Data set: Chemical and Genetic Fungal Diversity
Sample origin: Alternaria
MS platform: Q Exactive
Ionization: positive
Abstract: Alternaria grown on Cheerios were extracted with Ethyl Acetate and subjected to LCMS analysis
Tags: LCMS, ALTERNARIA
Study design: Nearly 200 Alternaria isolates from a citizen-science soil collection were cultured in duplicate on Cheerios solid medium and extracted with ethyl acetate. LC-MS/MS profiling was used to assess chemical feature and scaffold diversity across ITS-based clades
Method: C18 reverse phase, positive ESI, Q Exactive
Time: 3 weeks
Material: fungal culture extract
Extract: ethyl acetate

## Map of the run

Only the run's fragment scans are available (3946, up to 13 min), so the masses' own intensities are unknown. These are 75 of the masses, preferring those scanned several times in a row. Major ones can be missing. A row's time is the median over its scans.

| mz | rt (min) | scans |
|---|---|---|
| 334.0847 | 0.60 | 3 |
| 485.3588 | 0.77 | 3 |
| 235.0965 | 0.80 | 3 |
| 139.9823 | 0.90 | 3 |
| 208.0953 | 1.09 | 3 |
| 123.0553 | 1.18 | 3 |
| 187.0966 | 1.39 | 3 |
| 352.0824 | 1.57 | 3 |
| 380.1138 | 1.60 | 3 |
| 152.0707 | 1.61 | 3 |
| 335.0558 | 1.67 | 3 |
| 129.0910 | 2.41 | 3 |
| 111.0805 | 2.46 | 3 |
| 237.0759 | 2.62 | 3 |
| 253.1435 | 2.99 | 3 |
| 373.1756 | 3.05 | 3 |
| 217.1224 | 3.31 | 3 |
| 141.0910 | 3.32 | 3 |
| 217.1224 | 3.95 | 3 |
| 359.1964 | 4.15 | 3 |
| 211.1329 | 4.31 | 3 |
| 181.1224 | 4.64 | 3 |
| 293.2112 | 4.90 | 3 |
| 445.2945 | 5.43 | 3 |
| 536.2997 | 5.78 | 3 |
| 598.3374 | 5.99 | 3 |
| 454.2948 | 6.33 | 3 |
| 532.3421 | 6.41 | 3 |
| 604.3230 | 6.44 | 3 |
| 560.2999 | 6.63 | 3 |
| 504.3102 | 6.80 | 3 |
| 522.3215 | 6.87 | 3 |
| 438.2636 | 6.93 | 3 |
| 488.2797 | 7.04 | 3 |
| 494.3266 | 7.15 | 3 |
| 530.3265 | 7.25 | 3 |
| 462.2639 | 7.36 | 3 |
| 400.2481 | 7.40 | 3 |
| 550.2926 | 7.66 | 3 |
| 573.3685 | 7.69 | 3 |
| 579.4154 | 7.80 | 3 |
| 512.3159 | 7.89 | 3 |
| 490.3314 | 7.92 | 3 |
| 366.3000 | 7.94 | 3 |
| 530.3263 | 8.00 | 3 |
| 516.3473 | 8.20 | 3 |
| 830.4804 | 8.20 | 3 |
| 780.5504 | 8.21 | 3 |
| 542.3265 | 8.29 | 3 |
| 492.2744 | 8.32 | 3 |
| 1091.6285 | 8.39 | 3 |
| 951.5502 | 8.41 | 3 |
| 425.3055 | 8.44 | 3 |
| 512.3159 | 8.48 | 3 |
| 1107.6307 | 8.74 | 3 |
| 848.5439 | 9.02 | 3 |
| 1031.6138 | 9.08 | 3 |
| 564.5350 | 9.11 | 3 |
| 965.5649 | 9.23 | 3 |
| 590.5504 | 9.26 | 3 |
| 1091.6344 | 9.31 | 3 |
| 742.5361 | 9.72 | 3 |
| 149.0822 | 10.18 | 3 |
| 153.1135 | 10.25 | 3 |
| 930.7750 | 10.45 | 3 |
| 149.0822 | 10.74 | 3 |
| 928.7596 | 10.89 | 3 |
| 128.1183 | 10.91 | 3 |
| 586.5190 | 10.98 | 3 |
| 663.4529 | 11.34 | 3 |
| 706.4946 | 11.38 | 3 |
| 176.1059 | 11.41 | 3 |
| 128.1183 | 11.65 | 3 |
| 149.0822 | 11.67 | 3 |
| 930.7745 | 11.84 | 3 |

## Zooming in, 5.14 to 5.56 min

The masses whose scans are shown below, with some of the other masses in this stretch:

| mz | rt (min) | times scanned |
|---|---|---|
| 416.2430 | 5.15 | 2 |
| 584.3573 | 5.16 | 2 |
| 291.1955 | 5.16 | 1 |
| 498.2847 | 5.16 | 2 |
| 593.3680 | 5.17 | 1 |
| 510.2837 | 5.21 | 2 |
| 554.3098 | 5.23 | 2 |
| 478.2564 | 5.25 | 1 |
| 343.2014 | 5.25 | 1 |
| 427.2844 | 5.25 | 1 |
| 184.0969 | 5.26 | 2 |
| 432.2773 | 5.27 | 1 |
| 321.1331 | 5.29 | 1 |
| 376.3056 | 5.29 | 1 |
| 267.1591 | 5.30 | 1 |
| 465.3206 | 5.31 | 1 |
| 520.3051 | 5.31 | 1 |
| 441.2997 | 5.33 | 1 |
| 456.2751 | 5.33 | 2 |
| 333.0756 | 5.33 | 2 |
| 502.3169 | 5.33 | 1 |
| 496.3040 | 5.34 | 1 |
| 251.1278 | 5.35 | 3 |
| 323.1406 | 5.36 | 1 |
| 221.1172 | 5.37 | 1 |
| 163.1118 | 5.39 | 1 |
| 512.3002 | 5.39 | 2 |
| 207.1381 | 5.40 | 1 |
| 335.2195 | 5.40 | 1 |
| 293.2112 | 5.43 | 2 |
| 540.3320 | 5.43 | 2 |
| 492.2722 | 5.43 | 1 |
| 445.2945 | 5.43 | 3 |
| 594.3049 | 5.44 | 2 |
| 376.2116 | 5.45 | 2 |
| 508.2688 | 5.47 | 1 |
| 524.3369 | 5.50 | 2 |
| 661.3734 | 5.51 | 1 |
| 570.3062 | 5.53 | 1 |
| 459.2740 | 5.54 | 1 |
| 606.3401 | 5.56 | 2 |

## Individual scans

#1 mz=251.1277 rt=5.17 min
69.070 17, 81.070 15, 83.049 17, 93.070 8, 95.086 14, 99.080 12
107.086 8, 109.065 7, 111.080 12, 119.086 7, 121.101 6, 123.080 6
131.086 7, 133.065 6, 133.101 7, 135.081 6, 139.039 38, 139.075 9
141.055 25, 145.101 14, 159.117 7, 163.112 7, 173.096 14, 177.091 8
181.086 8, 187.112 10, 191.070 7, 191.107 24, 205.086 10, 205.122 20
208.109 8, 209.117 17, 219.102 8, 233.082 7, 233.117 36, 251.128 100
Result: The ion is C14H19O4+.
Peak assignments:
  69.070 = C5H9+
  81.070 = C6H9+
  83.049 = C5H7O+
  93.070 = C7H9+
  95.086 = C7H11+
  99.080 = C6H11O+
  107.086 = C8H11+
  109.065 = C7H9O+
  111.080 = C7H11O+
  119.086 = C9H11+
  123.080 = C8H11O+
  131.086 = C10H11+
  133.065 = C9H9O+
  135.081 = C9H11O+
  139.039 = C7H7O3+
  139.075 = C8H11O2+
  141.055 = C7H9O3+
  145.101 = C11H13+
  159.117 = C12H15+
  163.112 = C11H15O+
  173.096 = C12H13O+
  177.091 = C11H13O2+
  181.086 = C10H13O3+
  187.112 = C13H15O+
  191.070 = C11H11O3+
  191.107 = C12H15O2+
  205.086 = C12H13O3+
  205.122 = C13H17O2+
  208.109 = C12H16O3+•
  209.117 = C12H17O3+
  219.102 = C13H15O3+
  233.117 = C14H17O3+
  251.128 = precursor

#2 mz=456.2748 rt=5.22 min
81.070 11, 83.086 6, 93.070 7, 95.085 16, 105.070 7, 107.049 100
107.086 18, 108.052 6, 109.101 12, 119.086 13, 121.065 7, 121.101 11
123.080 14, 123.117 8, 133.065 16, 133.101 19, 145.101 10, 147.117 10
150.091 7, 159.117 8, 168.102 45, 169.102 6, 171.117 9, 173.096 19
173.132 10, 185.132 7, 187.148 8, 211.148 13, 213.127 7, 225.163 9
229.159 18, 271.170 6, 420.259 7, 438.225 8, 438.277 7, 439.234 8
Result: The ion is C27H38NO5+.
Peak assignments:
  81.070 = C6H9+
  83.086 = C6H11+
  93.070 = C7H9+
  95.085 = C7H11+
  105.070 = C8H9+
  107.049 = C7H7O+
  107.086 = C8H11+
  109.101 = C8H13+
  119.086 = C9H11+
  121.065 = C8H9O+
  123.080 = C8H11O+
  123.117 = C9H15+
  133.065 = C9H9O+
  145.101 = C11H13+
  150.091 = C9H12NO+
  159.117 = C12H15+
  168.102 = C9H14NO2+
  169.102 = C13H13+
  171.117 = C13H15+
  173.096 = C12H13O+
  173.132 = C13H17+
  185.132 = C14H17+
  187.148 = C14H19+
  211.148 = C16H19+
  213.127 = C15H17O+
  225.163 = C17H21+
  229.159 = C16H21O+
  271.170 = C18H23O2+

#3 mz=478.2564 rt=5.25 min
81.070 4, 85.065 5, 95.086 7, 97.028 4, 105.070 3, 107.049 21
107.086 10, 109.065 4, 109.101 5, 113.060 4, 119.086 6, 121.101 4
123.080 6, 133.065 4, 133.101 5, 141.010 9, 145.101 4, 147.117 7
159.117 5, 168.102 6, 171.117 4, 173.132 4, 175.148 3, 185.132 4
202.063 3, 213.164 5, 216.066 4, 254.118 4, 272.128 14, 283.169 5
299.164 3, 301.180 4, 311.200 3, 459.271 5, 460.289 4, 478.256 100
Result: The ion is C27H37NNaO5+. This ion alone may not settle the call.
Peak assignments:
  81.070 = C6H9+
  85.065 = C5H9O+
  95.086 = C7H11+
  97.028 = C5H5O2+
  105.070 = C8H9+
  107.049 = C7H7O+
  107.086 = C8H11+
  109.065 = C7H9O+
  109.101 = C8H13+
  113.060 = C6H9O2+
  119.086 = C9H11+
  123.080 = C8H11O+
  133.065 = C9H9O+
  145.101 = C11H13+
  159.117 = C12H15+
  168.102 = C9H14NO2+
  171.117 = C13H15+
  173.132 = C13H17+
  175.148 = C13H19+
  185.132 = C14H17+
  202.063 = C13H9NNa+
  213.164 = C16H21+
  216.066 = C12H10NO3+
  254.118 = C16H16NO2+
  272.128 = C16H18NO3+
  283.169 = C19H23O2+
  299.164 = C19H23O3+
  301.180 = C19H25O3+
  311.200 = C21H27O2+
  478.256 = precursor

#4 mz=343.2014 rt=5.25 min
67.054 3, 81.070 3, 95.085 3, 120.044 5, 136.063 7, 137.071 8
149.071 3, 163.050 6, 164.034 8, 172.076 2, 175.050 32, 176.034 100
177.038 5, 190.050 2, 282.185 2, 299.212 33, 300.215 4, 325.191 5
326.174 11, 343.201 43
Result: Likely formula C20H26N2O3 ([M+H]+, ion C20H27N2O3+).
Peak assignments:
  120.044 = C7H6NO+
  137.071 = C7H9N2O+
  163.050 = C8H7N2O2+
  164.034 = C8H6NO3+
  175.050 = C9H7N2O2+
  176.034 = C9H6NO3+
  299.212 = C19H27N2O+
  325.191 = C20H25N2O2+
  326.174 = C20H24NO3+
  343.201 = precursor

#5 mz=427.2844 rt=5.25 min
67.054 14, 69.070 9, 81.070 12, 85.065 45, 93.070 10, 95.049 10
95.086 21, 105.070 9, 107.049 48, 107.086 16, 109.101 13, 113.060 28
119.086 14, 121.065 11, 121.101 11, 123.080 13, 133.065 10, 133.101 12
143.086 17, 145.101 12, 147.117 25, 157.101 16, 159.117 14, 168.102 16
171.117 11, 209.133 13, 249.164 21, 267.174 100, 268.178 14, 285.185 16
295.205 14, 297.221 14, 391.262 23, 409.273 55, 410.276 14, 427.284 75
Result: The ion is C27H39O4+. Class: Steroids and steroid derivatives.
Peak assignments:
  67.054 = C5H7+
  69.070 = C5H9+
  81.070 = C6H9+
  85.065 = C5H9O+
  93.070 = C7H9+
  95.049 = C6H7O+
  95.086 = C7H11+
  105.070 = C8H9+
  107.049 = C7H7O+
  107.086 = C8H11+
  109.101 = C8H13+
  113.060 = C6H9O2+
  119.086 = C9H11+
  121.065 = C8H9O+
  123.080 = C8H11O+
  133.065 = C9H9O+
  143.086 = C11H11+
  145.101 = C11H13+
  157.101 = C12H13+
  159.117 = C12H15+
  171.117 = C13H15+
  209.133 = C16H17+
  249.164 = C19H21+
  267.174 = C19H23O+
  285.185 = C19H25O2+
  295.205 = C21H27O+
  297.221 = C21H29O+
  391.262 = C27H35O2+
  409.273 = C27H37O3+
  427.284 = precursor

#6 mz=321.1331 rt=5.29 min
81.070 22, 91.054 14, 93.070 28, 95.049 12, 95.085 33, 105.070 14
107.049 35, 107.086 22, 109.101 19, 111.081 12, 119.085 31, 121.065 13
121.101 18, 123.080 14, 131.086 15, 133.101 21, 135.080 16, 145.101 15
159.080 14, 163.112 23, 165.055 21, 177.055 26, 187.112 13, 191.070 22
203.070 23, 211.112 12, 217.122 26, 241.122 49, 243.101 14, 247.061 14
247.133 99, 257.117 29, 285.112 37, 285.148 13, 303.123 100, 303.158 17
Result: Likely formula C17H20O6 ([M+H]+, ion C17H21O6+).
Peak assignments:
  81.070 = C6H9+
  91.054 = C7H7+
  93.070 = C7H9+
  95.049 = C6H7O+
  95.085 = C7H11+
  105.070 = C8H9+
  107.049 = C7H7O+
  107.086 = C8H11+
  109.101 = C8H13+
  111.081 = C7H11O+
  119.085 = C9H11+
  121.065 = C8H9O+
  123.080 = C8H11O+
  131.086 = C10H11+
  135.080 = C9H11O+
  145.101 = C11H13+
  159.080 = C11H11O+
  163.112 = C11H15O+
  165.055 = C9H9O3+
  177.055 = C10H9O3+
  187.112 = C13H15O+
  191.070 = C11H11O3+
  203.070 = C12H11O3+
  211.112 = C15H15O+
  217.122 = C14H17O2+
  241.122 = C16H17O2+
  243.101 = C15H15O3+
  247.061 = C13H11O5+
  247.133 = C15H19O3+
  257.117 = C16H17O3+
  285.112 = C17H17O4+
  303.123 = C17H19O5+

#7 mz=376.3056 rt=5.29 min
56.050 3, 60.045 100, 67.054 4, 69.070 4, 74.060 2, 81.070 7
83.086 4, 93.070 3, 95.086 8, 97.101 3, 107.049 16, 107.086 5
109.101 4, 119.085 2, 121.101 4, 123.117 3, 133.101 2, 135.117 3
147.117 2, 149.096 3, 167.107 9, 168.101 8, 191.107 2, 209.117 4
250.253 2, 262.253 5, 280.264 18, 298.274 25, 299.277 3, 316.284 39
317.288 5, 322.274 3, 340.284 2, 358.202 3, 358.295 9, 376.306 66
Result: Likely formula C20H41NO5 ([M+H]+, ion C20H42NO5+).
Peak assignments:
  60.045 = C2H6NO+
  81.070 = C6H9+
  95.086 = C7H11+
  107.049 = C7H7O+
  107.086 = C8H11+
  109.101 = C8H13+
  167.107 = C10H15O2+
  168.101 = C9H14NO2+
  262.253 = C18H32N+
  280.264 = C18H34NO+
  298.274 = C18H36NO2+
  316.284 = C18H38NO3+
  358.295 = C20H40NO4+
  376.306 = precursor

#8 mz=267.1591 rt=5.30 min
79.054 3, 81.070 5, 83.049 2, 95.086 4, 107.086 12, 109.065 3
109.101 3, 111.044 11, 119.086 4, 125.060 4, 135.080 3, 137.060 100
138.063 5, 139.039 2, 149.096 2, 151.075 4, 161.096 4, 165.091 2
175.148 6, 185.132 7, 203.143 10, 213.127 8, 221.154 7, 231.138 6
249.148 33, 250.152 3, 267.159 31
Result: The ion is C15H23O4+.
Peak assignments:
  81.070 = C6H9+
  107.086 = C8H11+
  111.044 = C6H7O2+
  125.060 = C7H9O2+
  137.060 = C8H9O2+
  175.148 = C13H19+
  185.132 = C14H17+
  203.143 = C14H19O+
  213.127 = C15H17O+
  221.154 = C14H21O2+
  231.138 = C15H19O2+
  249.148 = C15H21O3+
  267.159 = precursor

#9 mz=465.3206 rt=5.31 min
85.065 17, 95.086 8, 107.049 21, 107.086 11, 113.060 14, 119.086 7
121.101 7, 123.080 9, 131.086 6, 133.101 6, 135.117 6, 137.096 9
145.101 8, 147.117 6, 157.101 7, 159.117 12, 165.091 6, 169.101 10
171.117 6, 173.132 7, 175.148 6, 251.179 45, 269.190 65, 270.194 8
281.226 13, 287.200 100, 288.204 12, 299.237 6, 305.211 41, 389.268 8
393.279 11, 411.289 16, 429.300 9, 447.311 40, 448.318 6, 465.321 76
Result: The ion is C27H45O6+.
Peak assignments:
  85.065 = C5H9O+
  95.086 = C7H11+
  107.049 = C7H7O+
  107.086 = C8H11+
  113.060 = C6H9O2+
  119.086 = C9H11+
  123.080 = C8H11O+
  131.086 = C10H11+
  137.096 = C9H13O+
  145.101 = C11H13+
  157.101 = C12H13+
  159.117 = C12H15+
  165.091 = C10H13O2+
  169.101 = C13H13+
  171.117 = C13H15+
  173.132 = C13H17+
  175.148 = C13H19+
  251.179 = C19H23+
  287.200 = C19H27O2+
  299.237 = C21H31O+
  305.211 = C19H29O3+
  389.268 = C24H37O4+
  393.279 = C27H37O2+
  411.289 = C27H39O3+
  429.300 = C27H41O4+
  447.311 = C27H43O5+
  465.321 = precursor

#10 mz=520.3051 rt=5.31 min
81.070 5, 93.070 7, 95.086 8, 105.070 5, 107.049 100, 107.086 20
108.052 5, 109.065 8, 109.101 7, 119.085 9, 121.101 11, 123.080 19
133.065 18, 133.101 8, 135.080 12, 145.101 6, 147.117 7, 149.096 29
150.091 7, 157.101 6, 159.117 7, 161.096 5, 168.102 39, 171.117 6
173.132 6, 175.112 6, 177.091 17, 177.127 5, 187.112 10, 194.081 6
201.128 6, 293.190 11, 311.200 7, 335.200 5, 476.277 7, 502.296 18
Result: Ranked ion formulas (unconfirmed): C32H42NO5+ 0.88. Under C32H42NO5+: peaks explained: 502.296 C32H40NO4+, 335.200 C23H27O2+, 311.200 C21H27O2+, 293.190 C21H25O+, 201.128 C14H17O+, 194.081 C10H12NO3+, 187.112 C13H15O+, 177.127 C12H17O+, 177.091 C11H13O2+, 175.112 C12H15O+, 173.132 C13H17+, 171.117 C13H15+, 168.102 C9H14NO2+, 161.096 C11H13O+, 159.117 C12H15+, 157.101 C12H13+, 150.091 C9H12NO+, 149.096 C10H13O+, 145.101 C11H13+, 135.080 C9H11O+, 133.065 C9H9O+, 123.080 C8H11O+, 119.085 C9H11+, 109.101 C8H13+, 109.065 C7H9O+, 107.086 C8H11+, 107.049 C7H7O+, 105.070 C8H9+, 95.086 C7H11+, 93.070 C7H9+, 81.070 C6H9+.

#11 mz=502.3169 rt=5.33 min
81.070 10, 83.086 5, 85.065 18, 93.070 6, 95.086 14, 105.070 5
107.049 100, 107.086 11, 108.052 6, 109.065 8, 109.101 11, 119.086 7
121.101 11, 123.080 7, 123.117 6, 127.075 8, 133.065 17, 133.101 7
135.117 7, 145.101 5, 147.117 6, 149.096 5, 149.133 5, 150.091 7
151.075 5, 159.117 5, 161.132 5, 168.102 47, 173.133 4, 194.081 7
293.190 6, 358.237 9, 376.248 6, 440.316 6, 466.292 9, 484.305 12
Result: Ion formula probably C29H44NO6+.
Peak assignments:
  81.070 = C6H9+
  83.086 = C6H11+
  85.065 = C5H9O+
  93.070 = C7H9+
  95.086 = C7H11+
  105.070 = C8H9+
  107.049 = C7H7O+
  107.086 = C8H11+
  109.065 = C7H9O+
  109.101 = C8H13+
  119.086 = C9H11+
  123.080 = C8H11O+
  123.117 = C9H15+
  127.075 = C7H11O2+
  133.065 = C9H9O+
  145.101 = C11H13+
  149.096 = C10H13O+
  149.133 = C11H17+
  150.091 = C9H12NO+
  151.075 = C9H11O2+
  159.117 = C12H15+
  161.132 = C12H17+
  168.102 = C9H14NO2+
  173.133 = C13H17+
  194.081 = C10H12NO3+
  293.190 = C21H25O+
  358.237 = C22H32NO3+
  376.248 = C22H34NO4+
  440.316 = C28H42NO3+
  484.305 = C29H42NO5+

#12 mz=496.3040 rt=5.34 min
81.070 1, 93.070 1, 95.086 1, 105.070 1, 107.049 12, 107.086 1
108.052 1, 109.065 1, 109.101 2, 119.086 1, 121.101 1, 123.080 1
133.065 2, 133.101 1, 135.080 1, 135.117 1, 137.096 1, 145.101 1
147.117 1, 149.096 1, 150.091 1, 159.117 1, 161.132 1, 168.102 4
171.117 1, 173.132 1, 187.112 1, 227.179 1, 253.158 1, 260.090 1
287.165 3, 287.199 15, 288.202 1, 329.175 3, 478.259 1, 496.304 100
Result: Ion formula probably C28H43NNaO5+. This ion alone may not settle the call.
Peak assignments:
  81.070 = C6H9+
  93.070 = C7H9+
  95.086 = C7H11+
  105.070 = C8H9+
  107.049 = C7H7O+
  107.086 = C8H11+
  109.065 = C7H9O+
  109.101 = C8H13+
  119.086 = C9H11+
  123.080 = C8H11O+
  133.065 = C9H9O+
  135.080 = C9H11O+
  137.096 = C9H13O+
  145.101 = C11H13+
  149.096 = C10H13O+
  150.091 = C9H12NO+
  159.117 = C12H15+
  161.132 = C12H17+
  168.102 = C9H14NO2+
  171.117 = C13H15+
  173.132 = C13H17+
  187.112 = C13H15O+
  227.179 = C17H23+
  253.158 = C18H21O+
  260.090 = C12H15NNaO4+
  287.165 = C18H23O3+
  287.199 = C17H28NaO2+
  329.175 = C20H25O4+
  496.304 = precursor

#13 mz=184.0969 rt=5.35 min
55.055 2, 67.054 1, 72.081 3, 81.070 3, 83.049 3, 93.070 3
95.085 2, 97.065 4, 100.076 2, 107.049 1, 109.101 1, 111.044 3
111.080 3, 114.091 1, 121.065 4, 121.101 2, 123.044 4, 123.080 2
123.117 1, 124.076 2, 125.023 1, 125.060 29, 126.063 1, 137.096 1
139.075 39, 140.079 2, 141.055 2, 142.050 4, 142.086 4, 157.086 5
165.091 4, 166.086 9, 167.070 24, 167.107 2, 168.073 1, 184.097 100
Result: Likely formula C9H13NO3 ([M+H]+, ion C9H14NO3+).
Peak assignments:
  55.055 = C4H7+
  72.081 = C4H10N+
  81.070 = C6H9+
  83.049 = C5H7O+
  93.070 = C7H9+
  95.085 = C7H11+
  97.065 = C6H9O+
  100.076 = C5H10NO+
  111.044 = C6H7O2+
  111.080 = C7H11O+
  121.065 = C8H9O+
  123.044 = C7H7O2+
  123.080 = C8H11O+
  124.076 = C7H10NO+
  125.060 = C7H9O2+
  139.075 = C8H11O2+
  141.055 = C7H9O3+
  142.050 = C6H8NO3+
  142.086 = C7H12NO2+
  157.086 = C8H13O3+
  166.086 = C9H12NO2+
  167.070 = C9H11O3+
  184.097 = precursor
Structure candidates for C9H13NO3 [M+H]+, most likely first:
  3-Aipta, CC(=O)C1=C(O)C(C(C)C)NC1=O: 0.15
  something else: 0.85

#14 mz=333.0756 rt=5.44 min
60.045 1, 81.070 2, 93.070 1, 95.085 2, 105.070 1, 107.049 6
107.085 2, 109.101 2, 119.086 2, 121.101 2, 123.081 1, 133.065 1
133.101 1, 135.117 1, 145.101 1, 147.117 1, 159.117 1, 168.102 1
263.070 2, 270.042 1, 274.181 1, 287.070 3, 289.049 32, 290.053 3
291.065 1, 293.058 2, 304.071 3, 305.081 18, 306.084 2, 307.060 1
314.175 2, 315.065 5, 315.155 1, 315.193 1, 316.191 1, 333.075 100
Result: The ion is C20H13O5+.
Peak assignments:
  263.070 = C17H11O3+
  287.070 = C19H11O3+
  305.081 = C19H13O4+
  307.060 = C18H11O5+
  315.065 = C20H11O4+
  333.075 = precursor

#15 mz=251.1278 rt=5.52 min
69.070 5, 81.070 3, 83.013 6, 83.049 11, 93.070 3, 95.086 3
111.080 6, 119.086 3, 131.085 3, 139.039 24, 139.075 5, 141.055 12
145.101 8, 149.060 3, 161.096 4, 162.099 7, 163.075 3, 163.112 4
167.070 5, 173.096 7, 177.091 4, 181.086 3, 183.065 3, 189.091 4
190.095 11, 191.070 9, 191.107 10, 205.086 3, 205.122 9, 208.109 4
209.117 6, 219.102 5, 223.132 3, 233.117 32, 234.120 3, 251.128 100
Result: The ion is C14H19O4+.
Peak assignments:
  69.070 = C5H9+
  81.070 = C6H9+
  83.013 = C4H3O2+
  83.049 = C5H7O+
  93.070 = C7H9+
  95.086 = C7H11+
  111.080 = C7H11O+
  119.086 = C9H11+
  131.085 = C10H11+
  139.039 = C7H7O3+
  139.075 = C8H11O2+
  141.055 = C7H9O3+
  145.101 = C11H13+
  149.060 = C9H9O2+
  161.096 = C11H13O+
  163.075 = C10H11O2+
  163.112 = C11H15O+
  167.070 = C9H11O3+
  173.096 = C12H13O+
  177.091 = C11H13O2+
  181.086 = C10H13O3+
  183.065 = C9H11O4+
  189.091 = C12H13O2+
  191.070 = C11H11O3+
  191.107 = C12H15O2+
  205.086 = C12H13O3+
  205.122 = C13H17O2+
  208.109 = C12H16O3+•
  209.117 = C12H17O3+
  219.102 = C13H15O3+
  223.132 = C13H19O3+
  233.117 = C14H17O3+
  251.128 = precursor

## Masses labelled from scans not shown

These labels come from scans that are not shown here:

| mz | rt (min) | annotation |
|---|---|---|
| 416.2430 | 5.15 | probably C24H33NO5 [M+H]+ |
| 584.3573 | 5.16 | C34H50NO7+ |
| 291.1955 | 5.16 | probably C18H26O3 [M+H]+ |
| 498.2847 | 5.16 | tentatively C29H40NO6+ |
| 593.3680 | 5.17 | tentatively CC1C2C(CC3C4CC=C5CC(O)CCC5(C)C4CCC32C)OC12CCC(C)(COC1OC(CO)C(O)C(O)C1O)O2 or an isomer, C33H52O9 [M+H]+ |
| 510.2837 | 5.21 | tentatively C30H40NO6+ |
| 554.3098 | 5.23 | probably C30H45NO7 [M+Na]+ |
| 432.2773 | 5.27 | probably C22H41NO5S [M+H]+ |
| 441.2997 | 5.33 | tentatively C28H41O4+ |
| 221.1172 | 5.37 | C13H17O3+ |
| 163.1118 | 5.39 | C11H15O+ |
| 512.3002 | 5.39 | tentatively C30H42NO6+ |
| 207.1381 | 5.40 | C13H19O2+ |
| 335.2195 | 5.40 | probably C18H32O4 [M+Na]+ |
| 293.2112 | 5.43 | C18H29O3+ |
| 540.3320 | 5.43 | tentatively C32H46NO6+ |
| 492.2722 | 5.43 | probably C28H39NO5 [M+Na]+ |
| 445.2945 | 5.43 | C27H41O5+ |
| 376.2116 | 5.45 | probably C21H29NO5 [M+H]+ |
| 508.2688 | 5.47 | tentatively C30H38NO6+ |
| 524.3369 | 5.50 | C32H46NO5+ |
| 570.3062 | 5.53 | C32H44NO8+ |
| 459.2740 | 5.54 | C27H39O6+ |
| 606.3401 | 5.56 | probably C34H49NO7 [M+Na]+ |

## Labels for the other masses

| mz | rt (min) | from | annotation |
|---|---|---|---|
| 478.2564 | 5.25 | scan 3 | probably C27H37NNaO5+ |
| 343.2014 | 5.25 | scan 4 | probably C20H26N2O3 [M+H]+ |
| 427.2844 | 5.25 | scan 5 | C27H39O4+ |
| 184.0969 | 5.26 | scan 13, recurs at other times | probably C9H13NO3 [M+H]+ (perhaps background, or a peak's tail) |
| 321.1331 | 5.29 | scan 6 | probably C17H20O6 [M+H]+ |
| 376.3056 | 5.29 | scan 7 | probably C20H41NO5 [M+H]+ |
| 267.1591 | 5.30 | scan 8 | C15H23O4+ |
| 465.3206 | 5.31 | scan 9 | C27H45O6+ |
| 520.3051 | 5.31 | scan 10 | no label |
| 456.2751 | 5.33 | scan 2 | C27H38NO5+ |
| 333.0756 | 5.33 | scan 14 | C20H13O5+ |
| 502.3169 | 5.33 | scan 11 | tentatively C29H44NO6+ |
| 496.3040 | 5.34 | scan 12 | tentatively C28H43NNaO5+ |
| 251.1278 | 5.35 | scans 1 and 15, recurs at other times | C14H19O4+ (perhaps background, or a peak's tail) |
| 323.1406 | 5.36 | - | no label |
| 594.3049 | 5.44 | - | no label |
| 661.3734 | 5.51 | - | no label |